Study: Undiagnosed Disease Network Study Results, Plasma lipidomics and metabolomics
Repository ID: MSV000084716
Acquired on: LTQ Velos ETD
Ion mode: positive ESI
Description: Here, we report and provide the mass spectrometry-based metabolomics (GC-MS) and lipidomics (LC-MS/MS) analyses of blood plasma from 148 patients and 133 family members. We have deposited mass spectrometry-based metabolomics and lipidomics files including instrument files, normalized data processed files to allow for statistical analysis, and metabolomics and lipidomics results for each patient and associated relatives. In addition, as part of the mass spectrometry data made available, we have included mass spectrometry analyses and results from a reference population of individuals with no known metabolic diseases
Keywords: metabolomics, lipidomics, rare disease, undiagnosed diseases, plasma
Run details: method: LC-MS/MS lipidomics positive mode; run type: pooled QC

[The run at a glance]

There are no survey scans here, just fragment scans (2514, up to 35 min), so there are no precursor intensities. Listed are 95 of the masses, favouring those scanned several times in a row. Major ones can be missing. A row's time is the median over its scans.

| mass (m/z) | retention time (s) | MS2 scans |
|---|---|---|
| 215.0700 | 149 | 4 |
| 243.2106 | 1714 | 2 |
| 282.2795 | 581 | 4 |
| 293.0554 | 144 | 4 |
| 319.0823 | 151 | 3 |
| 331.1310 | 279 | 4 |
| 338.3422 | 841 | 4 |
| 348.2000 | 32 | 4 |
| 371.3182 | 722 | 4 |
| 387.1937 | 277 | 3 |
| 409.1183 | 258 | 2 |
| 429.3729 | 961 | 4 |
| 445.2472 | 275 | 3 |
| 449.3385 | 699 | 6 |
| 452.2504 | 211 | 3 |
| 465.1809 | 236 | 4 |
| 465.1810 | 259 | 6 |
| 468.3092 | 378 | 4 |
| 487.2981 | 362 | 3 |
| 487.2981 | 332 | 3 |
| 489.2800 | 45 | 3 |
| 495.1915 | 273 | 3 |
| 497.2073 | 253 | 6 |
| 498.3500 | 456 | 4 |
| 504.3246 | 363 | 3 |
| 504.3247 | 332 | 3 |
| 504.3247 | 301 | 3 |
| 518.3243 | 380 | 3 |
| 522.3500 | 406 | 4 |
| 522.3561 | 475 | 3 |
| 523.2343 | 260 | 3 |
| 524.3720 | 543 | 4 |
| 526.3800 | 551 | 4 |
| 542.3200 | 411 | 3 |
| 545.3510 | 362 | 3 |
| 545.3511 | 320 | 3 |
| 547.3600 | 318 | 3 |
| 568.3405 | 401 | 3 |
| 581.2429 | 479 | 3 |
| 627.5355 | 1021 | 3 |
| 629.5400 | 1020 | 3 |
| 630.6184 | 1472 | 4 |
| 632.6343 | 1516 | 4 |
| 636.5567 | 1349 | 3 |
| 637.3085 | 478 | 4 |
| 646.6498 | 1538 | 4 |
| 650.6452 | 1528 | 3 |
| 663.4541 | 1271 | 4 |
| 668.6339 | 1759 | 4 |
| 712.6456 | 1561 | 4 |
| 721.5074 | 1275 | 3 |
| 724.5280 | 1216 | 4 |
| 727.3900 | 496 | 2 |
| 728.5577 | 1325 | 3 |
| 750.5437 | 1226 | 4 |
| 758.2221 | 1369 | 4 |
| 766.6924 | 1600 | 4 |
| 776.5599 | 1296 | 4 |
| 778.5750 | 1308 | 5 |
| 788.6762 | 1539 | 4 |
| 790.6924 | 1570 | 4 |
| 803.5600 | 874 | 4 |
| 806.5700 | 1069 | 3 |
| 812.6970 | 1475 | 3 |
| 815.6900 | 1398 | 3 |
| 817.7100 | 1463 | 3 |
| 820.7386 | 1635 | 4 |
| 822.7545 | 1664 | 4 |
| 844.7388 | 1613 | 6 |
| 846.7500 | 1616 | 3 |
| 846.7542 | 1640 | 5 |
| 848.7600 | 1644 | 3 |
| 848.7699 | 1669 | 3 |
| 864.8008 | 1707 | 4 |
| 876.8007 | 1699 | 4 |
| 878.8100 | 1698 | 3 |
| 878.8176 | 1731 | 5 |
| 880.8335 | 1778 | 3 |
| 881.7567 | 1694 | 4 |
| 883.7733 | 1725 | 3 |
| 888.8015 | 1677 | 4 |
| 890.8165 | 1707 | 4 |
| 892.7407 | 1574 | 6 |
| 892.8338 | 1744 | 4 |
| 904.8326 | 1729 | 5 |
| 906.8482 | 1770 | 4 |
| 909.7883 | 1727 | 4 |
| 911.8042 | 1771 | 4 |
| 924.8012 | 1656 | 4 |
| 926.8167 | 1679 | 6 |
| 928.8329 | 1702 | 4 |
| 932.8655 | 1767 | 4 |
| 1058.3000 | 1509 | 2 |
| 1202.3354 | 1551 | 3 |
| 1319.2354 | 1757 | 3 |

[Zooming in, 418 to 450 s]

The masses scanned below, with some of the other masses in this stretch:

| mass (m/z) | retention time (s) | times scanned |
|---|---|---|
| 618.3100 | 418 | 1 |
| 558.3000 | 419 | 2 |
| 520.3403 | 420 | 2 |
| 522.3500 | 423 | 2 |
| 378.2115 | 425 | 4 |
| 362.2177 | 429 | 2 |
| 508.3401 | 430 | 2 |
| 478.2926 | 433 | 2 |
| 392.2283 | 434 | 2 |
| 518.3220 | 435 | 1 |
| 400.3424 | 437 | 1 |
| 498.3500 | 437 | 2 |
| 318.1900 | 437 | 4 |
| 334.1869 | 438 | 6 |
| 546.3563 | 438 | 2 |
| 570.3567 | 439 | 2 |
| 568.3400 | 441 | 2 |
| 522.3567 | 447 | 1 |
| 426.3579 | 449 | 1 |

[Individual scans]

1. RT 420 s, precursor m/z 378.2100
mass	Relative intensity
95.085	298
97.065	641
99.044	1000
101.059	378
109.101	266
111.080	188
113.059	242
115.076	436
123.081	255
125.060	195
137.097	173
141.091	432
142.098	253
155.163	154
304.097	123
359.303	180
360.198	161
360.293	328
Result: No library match. Candidate ion formulas, none certain: C21H32NO3S+ 0.54; C15H33NNaO8+ 0.45. If right, neutral C21H31NO3S, [M+H]+. Assuming C21H32NO3S+: assigned product ions: 360.198 C21H30NO2S+, 141.091 C8H13O2+, 137.097 C9H13O+, 125.060 C7H9O2+, 123.081 C8H11O+, 115.076 C6H11O2+, 113.059 C6H9O2+, 111.080 C7H11O+, 109.101 C8H13+, 101.059 C5H9O2+, 99.044 C5H7O2+, 97.065 C6H9O+, 95.085 C7H11+.

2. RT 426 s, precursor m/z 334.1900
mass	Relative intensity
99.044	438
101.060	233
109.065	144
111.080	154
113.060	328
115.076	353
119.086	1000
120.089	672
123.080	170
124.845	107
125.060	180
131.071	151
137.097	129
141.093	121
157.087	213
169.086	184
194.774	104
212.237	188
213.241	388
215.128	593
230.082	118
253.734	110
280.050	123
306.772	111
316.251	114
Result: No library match. No formula scored well. Small ions: 157.087 C8H13O3+, 137.097 C9H13O+, 131.071 C6H11O3+, 125.060 C7H9O2+, 119.086 C9H11+, 115.076 C6H11O2+, 113.060 C6H9O2+, 111.080 C7H11O+, 109.065 C7H9O+, 101.060 C5H9O2+.

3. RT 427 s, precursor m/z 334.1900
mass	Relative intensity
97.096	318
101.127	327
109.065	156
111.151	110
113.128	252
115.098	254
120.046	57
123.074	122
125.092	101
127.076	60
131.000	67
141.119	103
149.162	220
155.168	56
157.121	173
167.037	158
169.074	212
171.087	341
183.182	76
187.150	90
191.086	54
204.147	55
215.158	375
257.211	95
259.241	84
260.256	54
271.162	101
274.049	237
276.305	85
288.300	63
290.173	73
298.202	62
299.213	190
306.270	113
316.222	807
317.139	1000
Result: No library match. No formula scored well. Small ions: 127.076 C7H11O2+, 115.098 C4H11N4+, 109.065 C7H9O+.

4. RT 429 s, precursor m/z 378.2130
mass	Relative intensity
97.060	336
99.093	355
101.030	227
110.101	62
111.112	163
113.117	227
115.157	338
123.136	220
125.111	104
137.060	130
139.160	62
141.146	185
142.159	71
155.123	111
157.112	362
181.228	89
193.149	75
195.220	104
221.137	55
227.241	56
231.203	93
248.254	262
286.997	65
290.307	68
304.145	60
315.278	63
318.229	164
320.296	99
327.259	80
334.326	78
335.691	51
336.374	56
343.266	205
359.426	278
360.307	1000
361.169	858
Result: Tentative composition C17H32NO8+. A better scan would help confirm this.

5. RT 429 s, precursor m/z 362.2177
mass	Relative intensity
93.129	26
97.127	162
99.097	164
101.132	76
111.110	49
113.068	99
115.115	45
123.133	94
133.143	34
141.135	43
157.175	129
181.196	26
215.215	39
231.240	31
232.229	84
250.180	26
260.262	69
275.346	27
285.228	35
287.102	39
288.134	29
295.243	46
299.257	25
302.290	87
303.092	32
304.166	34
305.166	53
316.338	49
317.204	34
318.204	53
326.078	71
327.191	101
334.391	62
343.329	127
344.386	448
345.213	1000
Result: The ion is C17H32NO7+. A better scan would help confirm this.

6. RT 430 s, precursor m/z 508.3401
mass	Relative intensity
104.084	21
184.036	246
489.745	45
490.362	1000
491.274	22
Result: Tentative composition C25H51NO7P+. A better scan would help confirm this. Much of the strong signal is not assigned to this ion.

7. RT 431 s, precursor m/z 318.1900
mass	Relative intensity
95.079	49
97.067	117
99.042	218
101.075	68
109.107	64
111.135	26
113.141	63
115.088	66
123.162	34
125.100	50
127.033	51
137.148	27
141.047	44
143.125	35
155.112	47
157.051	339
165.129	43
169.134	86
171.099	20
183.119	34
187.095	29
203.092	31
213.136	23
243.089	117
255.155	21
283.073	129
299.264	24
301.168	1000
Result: The ion is C15H28NO6+. A better scan would help confirm this.

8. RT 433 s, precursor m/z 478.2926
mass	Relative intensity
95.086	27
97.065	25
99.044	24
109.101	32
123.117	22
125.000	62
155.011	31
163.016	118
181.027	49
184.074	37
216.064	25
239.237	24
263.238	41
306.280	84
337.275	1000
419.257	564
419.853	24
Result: LPE 18:2, C23H44NO7P, [M+H]+; lysophosphatidylethanolamine by its class-specific fragments.
Peak formulas, by exact mass:
- 163.016 C5H8O4P+
- 181.027 C5H10O5P+
- 263.238 C18H31O+
- 306.280 C20H36NO+ loss of C3H9O6P
- 337.275 C21H37O3+ loss of C2H8NO4P
- 419.257 C21H40O6P+ loss of C2H5NO

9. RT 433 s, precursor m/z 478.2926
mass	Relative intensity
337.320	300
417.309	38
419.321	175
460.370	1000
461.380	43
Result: The ion is C23H45NO7P+. A better scan would help confirm this.

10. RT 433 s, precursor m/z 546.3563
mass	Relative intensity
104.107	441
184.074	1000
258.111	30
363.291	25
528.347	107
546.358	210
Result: Level 3: LPC 20:3 | C28H52NO7P | [M+H]+.
Peak formulas, by exact mass:
- 104.107 C5H14NO+
- 184.074 C5H15NO4P+
- 528.347 C28H51NO6P+ loss of H2O
- 546.358 precursor

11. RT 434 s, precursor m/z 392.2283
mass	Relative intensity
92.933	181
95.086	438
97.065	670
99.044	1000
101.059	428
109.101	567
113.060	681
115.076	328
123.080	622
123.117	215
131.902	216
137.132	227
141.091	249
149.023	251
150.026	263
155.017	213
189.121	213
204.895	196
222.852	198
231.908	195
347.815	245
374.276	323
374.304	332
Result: Tentative composition C18H34NO8+. A better scan would help confirm this. Confidence 0.77.
Peak formulas, by exact mass:
- 95.086 C7H11+
- 97.065 C6H9O+
- 99.044 C5H7O2+
- 101.059 C5H9O2+
- 109.101 C8H13+
- 113.060 C6H9O2+
- 115.076 C6H11O2+
- 123.080 C8H11O+
- 123.117 C9H15+
- 137.132 C10H17+
- 141.091 C8H13O2+
- 149.023 C8H5O3+

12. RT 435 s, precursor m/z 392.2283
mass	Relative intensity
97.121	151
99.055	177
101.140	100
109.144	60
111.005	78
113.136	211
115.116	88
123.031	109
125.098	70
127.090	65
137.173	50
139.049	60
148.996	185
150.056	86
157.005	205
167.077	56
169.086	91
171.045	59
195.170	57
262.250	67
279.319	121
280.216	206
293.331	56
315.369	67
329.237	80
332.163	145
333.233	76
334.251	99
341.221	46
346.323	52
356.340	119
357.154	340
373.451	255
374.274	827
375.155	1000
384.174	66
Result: Tentative composition C18H34NO8+. A better scan would help confirm this.

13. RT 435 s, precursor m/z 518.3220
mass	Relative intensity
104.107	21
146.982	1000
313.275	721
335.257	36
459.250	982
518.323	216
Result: Tentatively the lipid LPC 16:0 (C24H50NO7P, [M+Na]+). Confidence 0.64.
Peak formulas, by exact mass:
- 146.982 C2H5NaO4P+
- 313.275 C19H37O3+
- 459.250 C21H41NaO7P+ loss of C3H9N
- 518.323 precursor

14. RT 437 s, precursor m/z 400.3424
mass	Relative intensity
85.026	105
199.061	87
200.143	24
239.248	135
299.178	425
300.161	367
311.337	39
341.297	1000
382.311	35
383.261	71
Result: The ion is C23H46NO4+. A better scan would help confirm this.

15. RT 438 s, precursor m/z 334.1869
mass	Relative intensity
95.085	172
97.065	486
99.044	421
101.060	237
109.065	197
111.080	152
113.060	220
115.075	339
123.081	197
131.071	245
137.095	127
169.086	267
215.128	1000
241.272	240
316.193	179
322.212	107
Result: Likely formula C15H24O7 ([M+NH4]+, ion C15H28NO7+). A better scan would help confirm this. Confidence 0.70.
Peak formulas, by exact mass:
- 95.085 C7H11+
- 97.065 C6H9O+
- 99.044 C5H7O2+
- 101.060 C5H9O2+
- 109.065 C7H9O+
- 111.080 C7H11O+
- 113.060 C6H9O2+
- 115.075 C6H11O2+
- 123.081 C8H11O+
- 131.071 C6H11O3+
- 169.086 C9H13O3+ loss of C6H15NO4
- 215.128 C11H19O4+ loss of C4H9NO3

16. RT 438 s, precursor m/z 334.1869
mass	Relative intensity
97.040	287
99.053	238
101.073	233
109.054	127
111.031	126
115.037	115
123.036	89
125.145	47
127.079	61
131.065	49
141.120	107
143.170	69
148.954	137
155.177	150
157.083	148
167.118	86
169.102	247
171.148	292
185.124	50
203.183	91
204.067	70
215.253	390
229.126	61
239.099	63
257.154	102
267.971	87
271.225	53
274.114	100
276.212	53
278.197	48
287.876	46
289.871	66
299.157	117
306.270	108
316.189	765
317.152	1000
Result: Tentative composition C15H28NO7+. A better scan would help confirm this.

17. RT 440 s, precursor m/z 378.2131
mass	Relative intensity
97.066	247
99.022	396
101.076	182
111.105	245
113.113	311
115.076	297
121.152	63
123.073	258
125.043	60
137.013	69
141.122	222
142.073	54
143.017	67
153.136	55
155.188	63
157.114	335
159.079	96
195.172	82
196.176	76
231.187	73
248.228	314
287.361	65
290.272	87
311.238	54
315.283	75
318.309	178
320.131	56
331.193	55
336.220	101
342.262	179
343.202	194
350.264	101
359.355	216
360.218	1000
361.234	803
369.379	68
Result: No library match. No formula scored well. Small ions: 115.076 C6H11O2+.

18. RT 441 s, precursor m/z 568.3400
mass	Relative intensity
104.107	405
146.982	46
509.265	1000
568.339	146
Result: Comes out with scan 10, and together they fit one molecule, C28H52NO7P, as [M+H]+ there and [M+Na]+ here. The ion is then C28H52NNaO7P+.
Peak formulas, by exact mass:
- 104.107 C5H14NO+
- 146.982 C2H5NaO4P+
- 509.265 C25H43NaO7P+ loss of C3H9N
- 568.339 precursor

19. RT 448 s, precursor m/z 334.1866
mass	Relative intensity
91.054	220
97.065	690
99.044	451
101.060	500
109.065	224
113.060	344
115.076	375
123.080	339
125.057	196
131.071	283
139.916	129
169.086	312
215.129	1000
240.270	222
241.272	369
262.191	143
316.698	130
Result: Likely formula C15H24O7 ([M+NH4]+, ion C15H28NO7+). A better scan would help confirm this. Confidence 0.73.
Peak formulas, by exact mass:
- 91.054 C7H7+
- 97.065 C6H9O+
- 99.044 C5H7O2+
- 101.060 C5H9O2+
- 109.065 C7H9O+
- 113.060 C6H9O2+
- 115.076 C6H11O2+
- 123.080 C8H11O+
- 131.071 C6H11O3+
- 169.086 C9H13O3+ loss of C6H15NO4
- 215.129 C11H19O4+ loss of C4H9NO3

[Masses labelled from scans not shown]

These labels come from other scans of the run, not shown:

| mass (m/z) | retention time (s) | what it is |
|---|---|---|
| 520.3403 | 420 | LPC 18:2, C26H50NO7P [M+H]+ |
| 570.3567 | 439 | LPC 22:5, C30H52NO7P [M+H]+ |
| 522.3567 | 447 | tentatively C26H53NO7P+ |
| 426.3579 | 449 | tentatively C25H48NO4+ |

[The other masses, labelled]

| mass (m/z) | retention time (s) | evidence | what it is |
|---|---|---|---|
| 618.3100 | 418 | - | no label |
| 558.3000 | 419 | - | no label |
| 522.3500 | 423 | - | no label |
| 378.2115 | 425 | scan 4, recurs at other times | tentatively C17H32NO8+ (perhaps background, or a peak's tail) |
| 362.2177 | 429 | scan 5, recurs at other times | probably C17H32NO7+ (perhaps background, or a peak's tail) |
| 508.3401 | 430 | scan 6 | tentatively C25H51NO7P+ (the spectrum may be mixed) |
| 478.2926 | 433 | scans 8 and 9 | LPE 18:2, C23H44NO7P [M+H]+ |
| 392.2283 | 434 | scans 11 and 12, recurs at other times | tentatively C18H34NO8+ (perhaps background, or a peak's tail) |
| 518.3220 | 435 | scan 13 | tentatively LPC 16:0, C24H50NO7P [M+Na]+ |
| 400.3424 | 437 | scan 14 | probably C23H46NO4+ |
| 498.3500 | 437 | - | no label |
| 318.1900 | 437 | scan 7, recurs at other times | probably C15H28NO6+ (perhaps background, or a peak's tail) |
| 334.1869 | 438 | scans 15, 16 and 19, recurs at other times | probably C15H24O7 [M+NH4]+ (perhaps background, or a peak's tail) |
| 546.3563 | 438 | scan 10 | LPC 20:3, C28H52NO7P [M+H]+ |
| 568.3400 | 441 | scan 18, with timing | probably [M+Na]+ of the molecule that gives 546.3563 (LPC 20:3) |

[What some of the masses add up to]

- At 438 s, 2 masses probably come from one molecule, LPC 20:3 (C28H52NO7P): 546.3563 [M+H]+ and 568.3400 [M+Na]+.